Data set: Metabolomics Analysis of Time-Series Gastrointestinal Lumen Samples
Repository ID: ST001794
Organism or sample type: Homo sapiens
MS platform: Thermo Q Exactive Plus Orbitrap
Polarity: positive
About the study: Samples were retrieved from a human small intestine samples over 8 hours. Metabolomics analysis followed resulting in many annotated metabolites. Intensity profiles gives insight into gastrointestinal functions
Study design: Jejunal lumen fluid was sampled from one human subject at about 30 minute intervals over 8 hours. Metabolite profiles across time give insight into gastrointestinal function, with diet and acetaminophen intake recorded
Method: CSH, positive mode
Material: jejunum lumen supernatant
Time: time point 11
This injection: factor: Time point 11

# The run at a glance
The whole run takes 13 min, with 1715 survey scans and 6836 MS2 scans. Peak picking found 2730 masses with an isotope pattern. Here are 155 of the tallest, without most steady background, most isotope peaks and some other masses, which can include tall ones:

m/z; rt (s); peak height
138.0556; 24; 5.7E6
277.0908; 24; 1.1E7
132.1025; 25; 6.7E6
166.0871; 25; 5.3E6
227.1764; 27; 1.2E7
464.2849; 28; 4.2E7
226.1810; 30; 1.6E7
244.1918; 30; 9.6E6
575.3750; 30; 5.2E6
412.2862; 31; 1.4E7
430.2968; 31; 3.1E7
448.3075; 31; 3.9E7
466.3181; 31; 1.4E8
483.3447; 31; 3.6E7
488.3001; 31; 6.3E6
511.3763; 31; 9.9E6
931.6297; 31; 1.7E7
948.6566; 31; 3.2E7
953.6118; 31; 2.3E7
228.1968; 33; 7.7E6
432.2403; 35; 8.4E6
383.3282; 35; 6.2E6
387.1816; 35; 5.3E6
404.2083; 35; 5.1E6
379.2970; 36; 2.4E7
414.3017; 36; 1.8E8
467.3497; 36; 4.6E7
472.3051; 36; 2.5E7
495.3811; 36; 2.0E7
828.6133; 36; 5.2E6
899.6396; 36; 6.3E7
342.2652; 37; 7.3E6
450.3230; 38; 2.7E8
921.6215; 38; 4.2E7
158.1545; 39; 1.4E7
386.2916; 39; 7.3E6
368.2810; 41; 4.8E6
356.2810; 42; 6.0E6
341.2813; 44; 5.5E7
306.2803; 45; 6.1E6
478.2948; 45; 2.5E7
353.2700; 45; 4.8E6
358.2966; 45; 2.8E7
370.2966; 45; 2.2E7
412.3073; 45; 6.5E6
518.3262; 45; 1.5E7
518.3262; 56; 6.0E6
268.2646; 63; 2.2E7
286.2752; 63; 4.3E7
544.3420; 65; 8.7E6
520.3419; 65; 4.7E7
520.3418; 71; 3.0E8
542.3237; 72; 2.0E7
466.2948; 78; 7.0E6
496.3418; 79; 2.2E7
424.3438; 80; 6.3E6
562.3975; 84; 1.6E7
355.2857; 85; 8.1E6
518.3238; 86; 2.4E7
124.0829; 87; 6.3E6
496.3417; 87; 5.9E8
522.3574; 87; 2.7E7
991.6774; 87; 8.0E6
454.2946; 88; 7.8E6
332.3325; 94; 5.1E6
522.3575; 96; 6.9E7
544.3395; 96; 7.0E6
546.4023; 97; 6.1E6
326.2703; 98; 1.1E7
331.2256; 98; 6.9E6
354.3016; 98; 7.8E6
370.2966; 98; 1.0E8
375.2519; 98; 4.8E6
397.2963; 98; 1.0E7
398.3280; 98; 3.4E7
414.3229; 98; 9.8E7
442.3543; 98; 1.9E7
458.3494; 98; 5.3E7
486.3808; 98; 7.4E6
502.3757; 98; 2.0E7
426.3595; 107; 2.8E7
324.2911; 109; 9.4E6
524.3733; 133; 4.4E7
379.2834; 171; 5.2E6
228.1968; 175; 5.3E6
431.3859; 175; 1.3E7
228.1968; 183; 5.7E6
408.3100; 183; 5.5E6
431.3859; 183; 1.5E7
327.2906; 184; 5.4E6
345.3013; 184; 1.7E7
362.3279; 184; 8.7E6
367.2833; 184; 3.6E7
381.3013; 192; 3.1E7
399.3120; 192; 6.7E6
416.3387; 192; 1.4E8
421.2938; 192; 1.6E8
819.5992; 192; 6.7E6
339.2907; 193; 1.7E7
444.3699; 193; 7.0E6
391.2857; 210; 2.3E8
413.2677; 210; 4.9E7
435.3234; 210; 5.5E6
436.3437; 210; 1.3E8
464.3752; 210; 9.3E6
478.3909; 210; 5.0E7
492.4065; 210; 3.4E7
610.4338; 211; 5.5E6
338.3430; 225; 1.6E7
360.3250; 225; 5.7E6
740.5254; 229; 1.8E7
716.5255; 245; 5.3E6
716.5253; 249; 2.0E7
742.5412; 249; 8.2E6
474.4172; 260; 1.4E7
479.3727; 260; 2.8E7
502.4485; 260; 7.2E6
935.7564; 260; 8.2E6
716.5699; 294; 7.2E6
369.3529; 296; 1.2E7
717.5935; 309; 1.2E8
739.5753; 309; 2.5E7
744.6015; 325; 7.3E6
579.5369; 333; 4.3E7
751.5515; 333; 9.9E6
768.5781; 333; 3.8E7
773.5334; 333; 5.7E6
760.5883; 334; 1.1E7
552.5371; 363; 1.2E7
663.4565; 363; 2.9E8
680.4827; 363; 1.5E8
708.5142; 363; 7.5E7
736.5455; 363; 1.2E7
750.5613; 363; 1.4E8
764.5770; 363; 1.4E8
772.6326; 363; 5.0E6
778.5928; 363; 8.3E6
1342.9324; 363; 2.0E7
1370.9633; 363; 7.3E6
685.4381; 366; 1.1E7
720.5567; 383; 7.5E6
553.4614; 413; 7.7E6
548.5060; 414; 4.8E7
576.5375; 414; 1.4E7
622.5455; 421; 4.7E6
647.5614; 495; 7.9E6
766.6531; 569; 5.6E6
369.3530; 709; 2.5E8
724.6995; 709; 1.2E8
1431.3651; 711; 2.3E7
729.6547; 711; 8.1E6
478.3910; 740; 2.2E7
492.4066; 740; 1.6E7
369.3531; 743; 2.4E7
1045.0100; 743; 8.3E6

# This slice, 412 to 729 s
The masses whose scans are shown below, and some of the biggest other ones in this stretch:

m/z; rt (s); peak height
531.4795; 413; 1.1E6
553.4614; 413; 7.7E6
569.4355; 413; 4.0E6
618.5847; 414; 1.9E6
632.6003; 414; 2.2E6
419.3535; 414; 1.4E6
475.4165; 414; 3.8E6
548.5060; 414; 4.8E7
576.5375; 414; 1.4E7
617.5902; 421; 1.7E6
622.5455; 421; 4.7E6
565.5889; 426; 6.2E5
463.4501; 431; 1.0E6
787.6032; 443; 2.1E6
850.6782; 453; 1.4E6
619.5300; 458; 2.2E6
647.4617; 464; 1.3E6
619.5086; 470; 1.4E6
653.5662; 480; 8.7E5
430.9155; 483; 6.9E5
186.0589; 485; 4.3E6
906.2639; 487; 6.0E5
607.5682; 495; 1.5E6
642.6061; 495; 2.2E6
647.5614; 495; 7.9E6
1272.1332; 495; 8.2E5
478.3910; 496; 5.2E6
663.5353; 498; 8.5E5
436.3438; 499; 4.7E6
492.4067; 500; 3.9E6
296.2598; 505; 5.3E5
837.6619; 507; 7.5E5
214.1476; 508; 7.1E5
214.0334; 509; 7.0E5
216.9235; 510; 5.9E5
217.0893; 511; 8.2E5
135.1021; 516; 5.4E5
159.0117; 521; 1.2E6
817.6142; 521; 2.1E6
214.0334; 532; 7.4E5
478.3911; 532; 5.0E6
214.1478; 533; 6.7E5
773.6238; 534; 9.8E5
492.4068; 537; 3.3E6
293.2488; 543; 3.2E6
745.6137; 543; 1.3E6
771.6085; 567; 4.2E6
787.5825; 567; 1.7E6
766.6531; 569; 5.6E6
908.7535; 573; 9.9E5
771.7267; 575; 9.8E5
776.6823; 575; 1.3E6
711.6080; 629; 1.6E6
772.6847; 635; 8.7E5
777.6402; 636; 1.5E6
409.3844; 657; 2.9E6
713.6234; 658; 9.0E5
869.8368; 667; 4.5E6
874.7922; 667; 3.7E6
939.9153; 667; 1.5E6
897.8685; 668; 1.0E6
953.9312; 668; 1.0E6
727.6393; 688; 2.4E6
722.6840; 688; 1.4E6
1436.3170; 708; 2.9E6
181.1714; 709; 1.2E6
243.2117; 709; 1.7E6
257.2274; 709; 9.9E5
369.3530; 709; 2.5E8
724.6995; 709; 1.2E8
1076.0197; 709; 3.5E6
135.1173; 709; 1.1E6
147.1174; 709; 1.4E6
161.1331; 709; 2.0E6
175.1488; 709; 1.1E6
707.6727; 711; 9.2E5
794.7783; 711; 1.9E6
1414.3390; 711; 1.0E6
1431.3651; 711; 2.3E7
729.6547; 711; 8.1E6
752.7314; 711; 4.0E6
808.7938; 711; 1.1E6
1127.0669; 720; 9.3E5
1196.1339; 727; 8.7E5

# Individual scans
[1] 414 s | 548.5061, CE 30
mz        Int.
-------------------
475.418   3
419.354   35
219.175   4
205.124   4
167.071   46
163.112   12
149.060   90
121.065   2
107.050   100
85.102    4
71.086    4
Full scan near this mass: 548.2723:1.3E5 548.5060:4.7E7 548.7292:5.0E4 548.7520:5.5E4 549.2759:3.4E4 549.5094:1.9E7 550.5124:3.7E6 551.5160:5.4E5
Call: Composition C35H66NO3+; not identified further. Estimated probability 0.99. Class: Fatty Acyls.

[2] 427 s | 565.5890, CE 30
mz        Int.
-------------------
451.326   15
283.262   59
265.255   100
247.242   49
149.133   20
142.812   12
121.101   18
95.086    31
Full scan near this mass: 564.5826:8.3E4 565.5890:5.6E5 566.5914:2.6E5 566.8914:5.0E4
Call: Small ions: 149.133 C11H17+, 121.101 C9H13+, 95.086 C7H11+. No formula scored well. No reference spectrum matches.

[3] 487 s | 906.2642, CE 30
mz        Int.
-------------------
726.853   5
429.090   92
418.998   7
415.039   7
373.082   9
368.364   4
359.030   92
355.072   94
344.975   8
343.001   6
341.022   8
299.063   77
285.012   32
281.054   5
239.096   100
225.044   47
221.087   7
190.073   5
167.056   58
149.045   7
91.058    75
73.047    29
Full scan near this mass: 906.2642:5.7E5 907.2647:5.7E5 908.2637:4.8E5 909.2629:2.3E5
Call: Likely siloxane background ion. Estimated probability 0.95.

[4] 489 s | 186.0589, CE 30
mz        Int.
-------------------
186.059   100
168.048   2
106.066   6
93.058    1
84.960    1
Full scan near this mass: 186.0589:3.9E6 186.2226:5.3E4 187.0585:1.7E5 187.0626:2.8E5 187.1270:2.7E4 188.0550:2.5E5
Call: Precursor loses H2O to 168.048. Best ion formula, uncertain: C8H12NO2S+. This spectrum alone may not be enough to confirm it. Estimated probability 0.82.

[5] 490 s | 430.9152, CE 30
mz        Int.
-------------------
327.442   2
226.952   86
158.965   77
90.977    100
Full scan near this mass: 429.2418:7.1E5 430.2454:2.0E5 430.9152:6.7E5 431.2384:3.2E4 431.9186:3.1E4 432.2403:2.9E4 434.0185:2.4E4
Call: Likely salt cluster ion. Estimated probability 0.84.

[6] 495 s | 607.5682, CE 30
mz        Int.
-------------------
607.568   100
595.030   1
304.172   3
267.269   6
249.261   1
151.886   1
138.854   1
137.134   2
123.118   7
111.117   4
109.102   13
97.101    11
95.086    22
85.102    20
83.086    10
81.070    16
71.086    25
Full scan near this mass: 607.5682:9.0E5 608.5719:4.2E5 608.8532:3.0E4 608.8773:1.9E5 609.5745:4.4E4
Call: Composition C39H75O4+; not identified further. Estimated probability 1.00.

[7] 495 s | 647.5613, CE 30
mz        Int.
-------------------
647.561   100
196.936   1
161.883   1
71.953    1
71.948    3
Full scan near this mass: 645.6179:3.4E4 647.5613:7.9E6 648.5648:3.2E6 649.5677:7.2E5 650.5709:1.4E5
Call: Composition C39H76NaO5+; not identified further. Another ion of the same compound would help confirm this.

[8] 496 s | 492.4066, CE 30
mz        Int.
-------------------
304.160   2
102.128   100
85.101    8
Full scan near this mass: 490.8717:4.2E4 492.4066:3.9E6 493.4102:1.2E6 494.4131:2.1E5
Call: Best ion formula, uncertain: C30H54NO4+. Estimated probability 0.64.

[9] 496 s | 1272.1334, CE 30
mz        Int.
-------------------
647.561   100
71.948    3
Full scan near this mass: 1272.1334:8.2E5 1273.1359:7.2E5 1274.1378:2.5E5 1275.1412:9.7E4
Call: Comes out with scan 7, and together they fit one molecule, C39H76O5, as [M+Na]+ there and [2M+Na]+ here. That would make the ion C78H152NaO10+.

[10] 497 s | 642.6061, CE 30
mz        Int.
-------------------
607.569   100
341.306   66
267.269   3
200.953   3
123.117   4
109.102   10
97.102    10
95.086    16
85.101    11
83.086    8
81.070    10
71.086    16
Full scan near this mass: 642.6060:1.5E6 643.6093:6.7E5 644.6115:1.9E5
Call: Comes out with scan 7, and the two masses fit one molecule, C39H76O5, as [M+Na]+ there and [M+NH4]+ here. DG 18:0_18:0, C39H76O5, [M+NH4]+; diacylglycerol by its class-specific fragments. The spectrum gives chain length, not branching or attachment site.

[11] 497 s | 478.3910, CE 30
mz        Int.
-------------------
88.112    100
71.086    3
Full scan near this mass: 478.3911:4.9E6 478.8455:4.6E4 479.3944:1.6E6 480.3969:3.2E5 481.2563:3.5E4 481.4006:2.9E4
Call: Best ion formula, uncertain: C29H52NO4+. Estimated probability 0.81.

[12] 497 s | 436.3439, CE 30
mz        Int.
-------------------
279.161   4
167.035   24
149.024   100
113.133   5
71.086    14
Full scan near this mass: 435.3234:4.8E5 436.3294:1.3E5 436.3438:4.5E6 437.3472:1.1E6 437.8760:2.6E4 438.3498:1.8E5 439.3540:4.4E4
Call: C26H46NO4+; most likely C26H42O4 as [M+NH4]+. No structure assigned. Estimated probability 0.93.
Candidates for C26H42O4 [M+NH4]+, with the chance of each:
0.11 Dinonyl phthalate, CCCCCCCCCOC(=O)c1ccccc1C(=O)OCCCCCCCCC
0.05 Octyl decyl phthalate, CCCCCCCCCCOC(=O)c1ccccc1C(=O)OCCCCCCCC
0.04 1-O-heptyl 2-O-undecyl benzene-1,2-dicarboxylate, CCCCCCCCCCCOC(=O)c1ccccc1C(=O)OCCCCCCC
0.03 bis(2-ethylheptyl) benzene-1,2-dicarboxylate, CCCCCC(CC)COC(=O)c1ccccc1C(=O)OCC(CC)CCCCC
0.77 other

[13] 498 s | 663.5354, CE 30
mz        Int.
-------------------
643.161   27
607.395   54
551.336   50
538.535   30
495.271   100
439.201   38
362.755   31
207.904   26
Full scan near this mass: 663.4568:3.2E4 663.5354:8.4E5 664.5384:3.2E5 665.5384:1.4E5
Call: Composition C39H76KO5+; not identified further. Another ion of the same compound would help confirm this. Much of the strong signal is not assigned to this ion.

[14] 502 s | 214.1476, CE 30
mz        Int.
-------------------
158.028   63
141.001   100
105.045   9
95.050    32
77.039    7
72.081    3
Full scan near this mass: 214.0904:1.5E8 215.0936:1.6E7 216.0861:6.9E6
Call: No formula scored well. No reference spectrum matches. The spectrum may be mixed.

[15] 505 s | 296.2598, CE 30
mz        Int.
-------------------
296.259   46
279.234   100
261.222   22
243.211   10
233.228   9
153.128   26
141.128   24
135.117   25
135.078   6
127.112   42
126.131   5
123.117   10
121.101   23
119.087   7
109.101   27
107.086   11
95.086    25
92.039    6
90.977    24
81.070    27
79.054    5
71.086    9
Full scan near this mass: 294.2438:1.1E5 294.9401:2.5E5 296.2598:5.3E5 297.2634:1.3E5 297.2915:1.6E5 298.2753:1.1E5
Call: Precursor loses NH3 to 279.234, H2O + NH3 to 261.222. Composition C18H34NO2+; not identified further. Estimated probability 0.98.

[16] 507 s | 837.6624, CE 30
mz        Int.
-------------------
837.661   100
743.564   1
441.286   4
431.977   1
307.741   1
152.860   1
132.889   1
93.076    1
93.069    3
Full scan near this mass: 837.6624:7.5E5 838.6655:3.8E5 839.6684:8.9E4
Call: [M+Na]+ of C51H90O7; probably Sitoindoside I, CCCCCCCCCCCCCCCC(=O)OCC1OC(OC2CCC3(C)C(=CCC4C3CCC3(C)C(C(C)CCC(CC)C(C)C)CCC43)C2)C(O)C(O)C1O or a near isomer. Estimated probability 0.82. Class: Steroids and steroid derivatives.
Candidates for C51H90O7 [M+Na]+, with the chance of each:
0.32 Sitoindoside I, CCCCCCCCCCCCCCCC(=O)OCC1OC(OC2CCC3(C)C(=CCC4C3CCC3(C)C(C(C)CCC(CC)C(C)C)CCC43)C2)C(O)C(O)C1O
0.06 CCCCCCCCCCCCCCCC(=O)OC1C(OC2CCC3(C)C(=CCC4C3CCC3(C)C(C(C)CCC(CC)C(C)C)CCC43)C2)OC(CO)C(O)C1O
0.05 CCCCCCCCCCCCCCCC(=O)OC1C(CO)OC(OC2CCC3(C)C(=CCC4C3CCC3(C)C(C(C)CCC(CC)C(C)C)CCC43)C2)C(O)C1O
0.04 CCCCCCCCCCCCCCCC(=O)OC1C(O)C(CO)OC(OC2CCC3(C)C(=CCC4C3CCC3(C)C(C(C)CCC(CC)C(C)C)CCC43)C2)C1O
0.04 CCC(CCC(C)C1CCC2C3CC=C4CC(OC5OC(COC(=O)CCCCCCCCCCCCC(C)C)C(O)C(O)C5O)CCC4(C)C3CCC12C)C(C)C
0.49 other

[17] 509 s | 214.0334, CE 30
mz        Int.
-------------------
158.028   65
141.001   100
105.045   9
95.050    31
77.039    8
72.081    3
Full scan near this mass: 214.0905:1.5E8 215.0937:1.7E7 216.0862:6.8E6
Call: No formula scored well. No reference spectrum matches. The spectrum may be mixed.

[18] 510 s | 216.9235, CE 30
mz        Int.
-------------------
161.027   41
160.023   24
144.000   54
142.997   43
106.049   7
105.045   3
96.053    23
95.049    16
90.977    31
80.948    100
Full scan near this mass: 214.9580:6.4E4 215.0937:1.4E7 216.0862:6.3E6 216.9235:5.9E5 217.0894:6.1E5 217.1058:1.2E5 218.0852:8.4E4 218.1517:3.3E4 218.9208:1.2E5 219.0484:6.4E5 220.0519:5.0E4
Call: Likely salt cluster ion: C2O2ClF3Na3+. Estimated probability 0.97. The spectrum may be mixed.

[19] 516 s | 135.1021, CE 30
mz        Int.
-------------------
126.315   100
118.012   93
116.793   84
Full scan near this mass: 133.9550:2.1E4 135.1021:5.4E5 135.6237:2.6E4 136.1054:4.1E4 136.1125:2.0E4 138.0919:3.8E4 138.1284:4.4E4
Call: Composition C6H15O3+; not identified further. A better scan would help confirm this. Much of the strong signal is not assigned to this ion.

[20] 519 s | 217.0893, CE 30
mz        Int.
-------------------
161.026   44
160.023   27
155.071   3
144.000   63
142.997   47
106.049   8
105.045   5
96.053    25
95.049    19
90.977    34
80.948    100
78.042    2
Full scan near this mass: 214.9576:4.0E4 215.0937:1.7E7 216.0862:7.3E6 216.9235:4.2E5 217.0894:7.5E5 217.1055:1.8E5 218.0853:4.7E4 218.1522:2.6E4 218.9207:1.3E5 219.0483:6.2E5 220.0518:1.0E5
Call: Precursor loses C4H8 to 161.026. Small ions: 95.049 C6H7O+. No formula scored well. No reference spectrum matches.

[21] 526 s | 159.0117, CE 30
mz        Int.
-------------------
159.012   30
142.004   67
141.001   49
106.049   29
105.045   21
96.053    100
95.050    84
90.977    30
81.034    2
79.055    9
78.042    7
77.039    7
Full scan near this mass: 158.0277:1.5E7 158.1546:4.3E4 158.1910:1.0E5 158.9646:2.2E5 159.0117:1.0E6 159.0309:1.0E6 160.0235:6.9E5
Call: Precursor loses H2O to 141.001. Composition C6H7O3S+; not identified further. Much of the strong signal is not assigned to this ion. The spectrum may be mixed.

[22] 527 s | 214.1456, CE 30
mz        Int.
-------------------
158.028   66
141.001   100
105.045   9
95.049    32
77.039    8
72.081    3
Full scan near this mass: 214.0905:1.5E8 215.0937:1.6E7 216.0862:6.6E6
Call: Small ions: 95.049 C6H7O+. No formula scored well. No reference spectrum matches. The spectrum may be mixed.

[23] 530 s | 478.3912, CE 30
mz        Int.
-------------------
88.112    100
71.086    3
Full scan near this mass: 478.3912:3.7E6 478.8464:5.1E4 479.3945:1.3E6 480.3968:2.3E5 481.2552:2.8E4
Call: Best ion formula, uncertain: C29H52NO4+. Estimated probability 0.81.

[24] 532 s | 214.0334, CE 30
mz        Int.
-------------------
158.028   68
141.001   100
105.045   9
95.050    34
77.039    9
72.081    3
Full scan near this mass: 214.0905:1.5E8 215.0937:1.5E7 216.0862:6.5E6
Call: No formula scored well. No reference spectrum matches. The spectrum may be mixed.

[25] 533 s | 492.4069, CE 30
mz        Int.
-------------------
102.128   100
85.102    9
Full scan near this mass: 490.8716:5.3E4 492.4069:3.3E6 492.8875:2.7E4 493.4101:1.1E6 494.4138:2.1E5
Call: Best ion formula, uncertain: C30H54NO4+. Estimated probability 0.69.

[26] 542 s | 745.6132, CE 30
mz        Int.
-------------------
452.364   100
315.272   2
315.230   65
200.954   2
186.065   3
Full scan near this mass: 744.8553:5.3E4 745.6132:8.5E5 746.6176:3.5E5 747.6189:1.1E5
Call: Candidate ion formulas, none certain: C48H82NaO4+, score 0.10. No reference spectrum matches.

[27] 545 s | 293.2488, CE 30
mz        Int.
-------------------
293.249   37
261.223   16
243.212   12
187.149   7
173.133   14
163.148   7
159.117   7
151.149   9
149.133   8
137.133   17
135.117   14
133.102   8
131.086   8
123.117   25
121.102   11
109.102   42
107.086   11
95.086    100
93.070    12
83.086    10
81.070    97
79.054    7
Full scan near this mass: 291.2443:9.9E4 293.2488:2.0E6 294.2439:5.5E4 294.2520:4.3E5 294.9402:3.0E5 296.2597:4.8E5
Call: Precursor loses CH4O to 261.223. A weak lead: FA 18:3 methyl ester, C19H32O2, [M+H]+. Estimated probability 0.54.

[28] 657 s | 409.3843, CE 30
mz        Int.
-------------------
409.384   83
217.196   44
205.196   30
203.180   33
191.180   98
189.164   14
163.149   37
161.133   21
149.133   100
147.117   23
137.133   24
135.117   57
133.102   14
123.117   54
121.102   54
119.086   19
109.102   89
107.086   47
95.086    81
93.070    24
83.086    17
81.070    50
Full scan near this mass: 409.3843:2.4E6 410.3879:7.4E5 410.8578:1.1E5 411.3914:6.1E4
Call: Composition C30H49+; not identified further. Estimated probability 1.00.

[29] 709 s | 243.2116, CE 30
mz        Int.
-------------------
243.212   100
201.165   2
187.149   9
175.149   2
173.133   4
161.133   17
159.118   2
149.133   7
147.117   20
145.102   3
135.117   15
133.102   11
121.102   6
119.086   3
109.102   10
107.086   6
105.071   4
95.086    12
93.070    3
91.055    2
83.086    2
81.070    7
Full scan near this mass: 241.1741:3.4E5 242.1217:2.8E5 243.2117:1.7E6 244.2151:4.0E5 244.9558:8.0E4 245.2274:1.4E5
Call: Composition C18H27+; not identified further. Estimated probability 1.00.

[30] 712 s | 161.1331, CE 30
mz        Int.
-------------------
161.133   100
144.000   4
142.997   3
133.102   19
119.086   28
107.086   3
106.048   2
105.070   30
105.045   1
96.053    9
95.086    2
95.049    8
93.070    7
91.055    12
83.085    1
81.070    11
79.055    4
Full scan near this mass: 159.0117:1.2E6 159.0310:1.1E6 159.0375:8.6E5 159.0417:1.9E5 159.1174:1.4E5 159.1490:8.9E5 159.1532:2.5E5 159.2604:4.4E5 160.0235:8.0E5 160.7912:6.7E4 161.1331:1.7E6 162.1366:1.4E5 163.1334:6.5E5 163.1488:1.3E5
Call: Comes out with scan 29, whose fragments include this mass, so it may be a piece formed before the scan. Without that clue: Composition C12H17+; not identified further. Estimated probability 0.99.

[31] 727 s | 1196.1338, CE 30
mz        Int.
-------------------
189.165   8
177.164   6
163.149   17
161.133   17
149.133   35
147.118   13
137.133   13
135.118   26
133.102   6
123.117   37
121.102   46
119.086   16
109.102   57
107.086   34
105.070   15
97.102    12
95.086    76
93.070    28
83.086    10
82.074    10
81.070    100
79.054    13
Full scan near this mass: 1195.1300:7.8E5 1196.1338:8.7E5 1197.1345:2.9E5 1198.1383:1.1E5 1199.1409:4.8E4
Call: Small ions: 123.117 C9H15+, 121.102 C9H13+, 109.102 C8H13+, 95.086 C7H11+, 81.070 C6H9+. No formula scored well. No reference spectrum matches.

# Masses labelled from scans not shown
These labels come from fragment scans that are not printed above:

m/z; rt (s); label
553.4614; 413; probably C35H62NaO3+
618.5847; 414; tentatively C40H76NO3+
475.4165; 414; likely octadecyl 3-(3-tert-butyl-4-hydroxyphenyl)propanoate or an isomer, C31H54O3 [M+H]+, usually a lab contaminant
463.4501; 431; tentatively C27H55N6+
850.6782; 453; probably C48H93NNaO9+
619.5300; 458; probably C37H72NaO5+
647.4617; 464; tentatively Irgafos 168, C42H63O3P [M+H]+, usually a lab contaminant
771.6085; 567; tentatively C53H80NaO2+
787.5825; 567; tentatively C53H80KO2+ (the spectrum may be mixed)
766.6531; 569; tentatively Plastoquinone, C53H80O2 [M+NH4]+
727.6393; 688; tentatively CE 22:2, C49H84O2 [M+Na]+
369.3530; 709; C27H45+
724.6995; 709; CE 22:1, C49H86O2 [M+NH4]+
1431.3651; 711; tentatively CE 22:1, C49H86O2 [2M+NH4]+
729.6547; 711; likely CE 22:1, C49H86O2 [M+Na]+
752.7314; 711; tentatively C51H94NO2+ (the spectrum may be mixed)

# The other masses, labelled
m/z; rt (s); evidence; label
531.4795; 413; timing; probably [M+H]+ of the molecule that gives 553.4614 (C35H62O3)
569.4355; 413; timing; probably [M+K]+ of the molecule that gives 553.4614 (C35H62O3)
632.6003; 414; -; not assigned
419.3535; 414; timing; probably an in-source fragment of the molecule that gives 548.5060 (C35H66NO3+)
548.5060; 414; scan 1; C35H66NO3+
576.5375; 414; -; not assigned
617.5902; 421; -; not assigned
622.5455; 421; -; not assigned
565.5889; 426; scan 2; not assigned
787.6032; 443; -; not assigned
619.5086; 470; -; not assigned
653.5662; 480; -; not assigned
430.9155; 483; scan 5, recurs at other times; probably a salt cluster ion (perhaps background, or a peak's tail)
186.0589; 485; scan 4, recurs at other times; tentatively C8H12NO2S+ (perhaps background, or a peak's tail)
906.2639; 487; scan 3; probably a siloxane background ion
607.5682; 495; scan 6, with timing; probably [M+H-H2O]+ of the molecule that gives 642.6061 (DG 18:0_18:0)
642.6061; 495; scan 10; DG 18:0_18:0, C39H76O5 [M+NH4]+
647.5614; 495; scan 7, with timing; probably [M+Na]+ of the molecule that gives 642.6061 (DG 18:0_18:0)
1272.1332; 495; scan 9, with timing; probably [2M+Na]+ of the molecule that gives 642.6061 (DG 18:0_18:0)
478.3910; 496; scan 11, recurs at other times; tentatively C29H52NO4+ (perhaps background, or a peak's tail)
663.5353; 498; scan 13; probably C39H76KO5+ (the spectrum may be mixed)
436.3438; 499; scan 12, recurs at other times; probably C26H42O4 [M+NH4]+ (perhaps background, or a peak's tail)
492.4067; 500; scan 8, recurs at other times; tentatively C30H54NO4+ (perhaps background, or a peak's tail)
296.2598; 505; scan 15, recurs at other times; C18H34NO2+ (perhaps background, or a peak's tail)
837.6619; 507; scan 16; likely Sitoindoside I or an isomer, C51H90O7 [M+Na]+
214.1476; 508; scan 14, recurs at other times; not assigned (perhaps background, or a peak's tail)
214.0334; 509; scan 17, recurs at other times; not assigned (perhaps background, or a peak's tail)
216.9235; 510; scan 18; probably a salt cluster ion
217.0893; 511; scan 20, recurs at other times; not assigned (perhaps background, or a peak's tail)
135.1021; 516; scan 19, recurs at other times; probably C6H15O3+ (the spectrum may be mixed) (perhaps background, or a peak's tail)
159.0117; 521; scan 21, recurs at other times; probably C6H7O3S+ (the spectrum may be mixed) (perhaps background, or a peak's tail)
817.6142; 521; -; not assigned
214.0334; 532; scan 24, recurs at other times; not assigned (perhaps background, or a peak's tail)
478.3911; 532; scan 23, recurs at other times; tentatively C29H52NO4+ (perhaps background, or a peak's tail)
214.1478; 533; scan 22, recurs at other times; not assigned (perhaps background, or a peak's tail)
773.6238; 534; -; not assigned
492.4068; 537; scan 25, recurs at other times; tentatively C30H54NO4+ (perhaps background, or a peak's tail)
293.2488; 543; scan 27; tentatively FA 18:3 methyl ester, C19H32O2 [M+H]+
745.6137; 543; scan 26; not assigned
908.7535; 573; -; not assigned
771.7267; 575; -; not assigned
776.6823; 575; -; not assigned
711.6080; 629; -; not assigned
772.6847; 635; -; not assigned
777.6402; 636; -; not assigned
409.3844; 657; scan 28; C30H49+
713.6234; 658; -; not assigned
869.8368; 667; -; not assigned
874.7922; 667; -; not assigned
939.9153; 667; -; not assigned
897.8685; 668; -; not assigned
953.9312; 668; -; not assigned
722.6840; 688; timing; probably [M+NH4]+ of the molecule that gives 727.6393 (tentatively CE 22:2)
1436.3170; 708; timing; probably [2M+Na]+ of the molecule that gives 724.6995 (CE 22:1)
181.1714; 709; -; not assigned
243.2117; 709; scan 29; C18H27+
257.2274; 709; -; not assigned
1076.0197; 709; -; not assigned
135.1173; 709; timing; probably an in-source fragment of the molecule that gives 243.2117 (C18H27+)
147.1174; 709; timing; probably an in-source fragment of the molecule that gives 243.2117 (C18H27+)
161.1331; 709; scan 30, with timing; C12H17+, probably an in-source fragment of the molecule that gives 243.2117 (C18H27+)
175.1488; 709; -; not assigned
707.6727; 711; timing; probably [M+H]+ of the molecule that gives 729.6547 (likely CE 22:1)
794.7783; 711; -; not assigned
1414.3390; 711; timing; probably [2M+H]+ of the molecule that gives 729.6547 (likely CE 22:1)
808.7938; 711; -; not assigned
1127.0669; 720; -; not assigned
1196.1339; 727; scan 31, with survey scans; probably an isotope peak of 1195.1307

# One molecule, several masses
- At 413 s, 3 masses probably come from one molecule, C35H62O3: 553.4614 [M+Na]+, 531.4795 [M+H]+ and 569.4355 [M+K]+.
- At 495 s, 4 masses probably come from one molecule, DG 18:0_18:0 (C39H76O5): 642.6061 [M+NH4]+, 647.5614 [M+Na]+, 607.5682 [M+H-H2O]+ and 1272.1332 [2M+Na]+.
- At 688 s, 2 masses probably come from one molecule, tentatively CE 22:2 (C49H84O2): 727.6393 [M+Na]+ and 722.6840 [M+NH4]+.
- At 709 s, 2 masses probably come from one molecule, CE 22:1 (C49H86O2): 724.6995 [M+NH4]+ and 1436.3170 [2M+Na]+.
- At 711 s, 3 masses probably come from one molecule, likely CE 22:1 (C49H86O2): 729.6547 [M+Na]+, 707.6727 [M+H]+ and 1414.3390 [2M+H]+.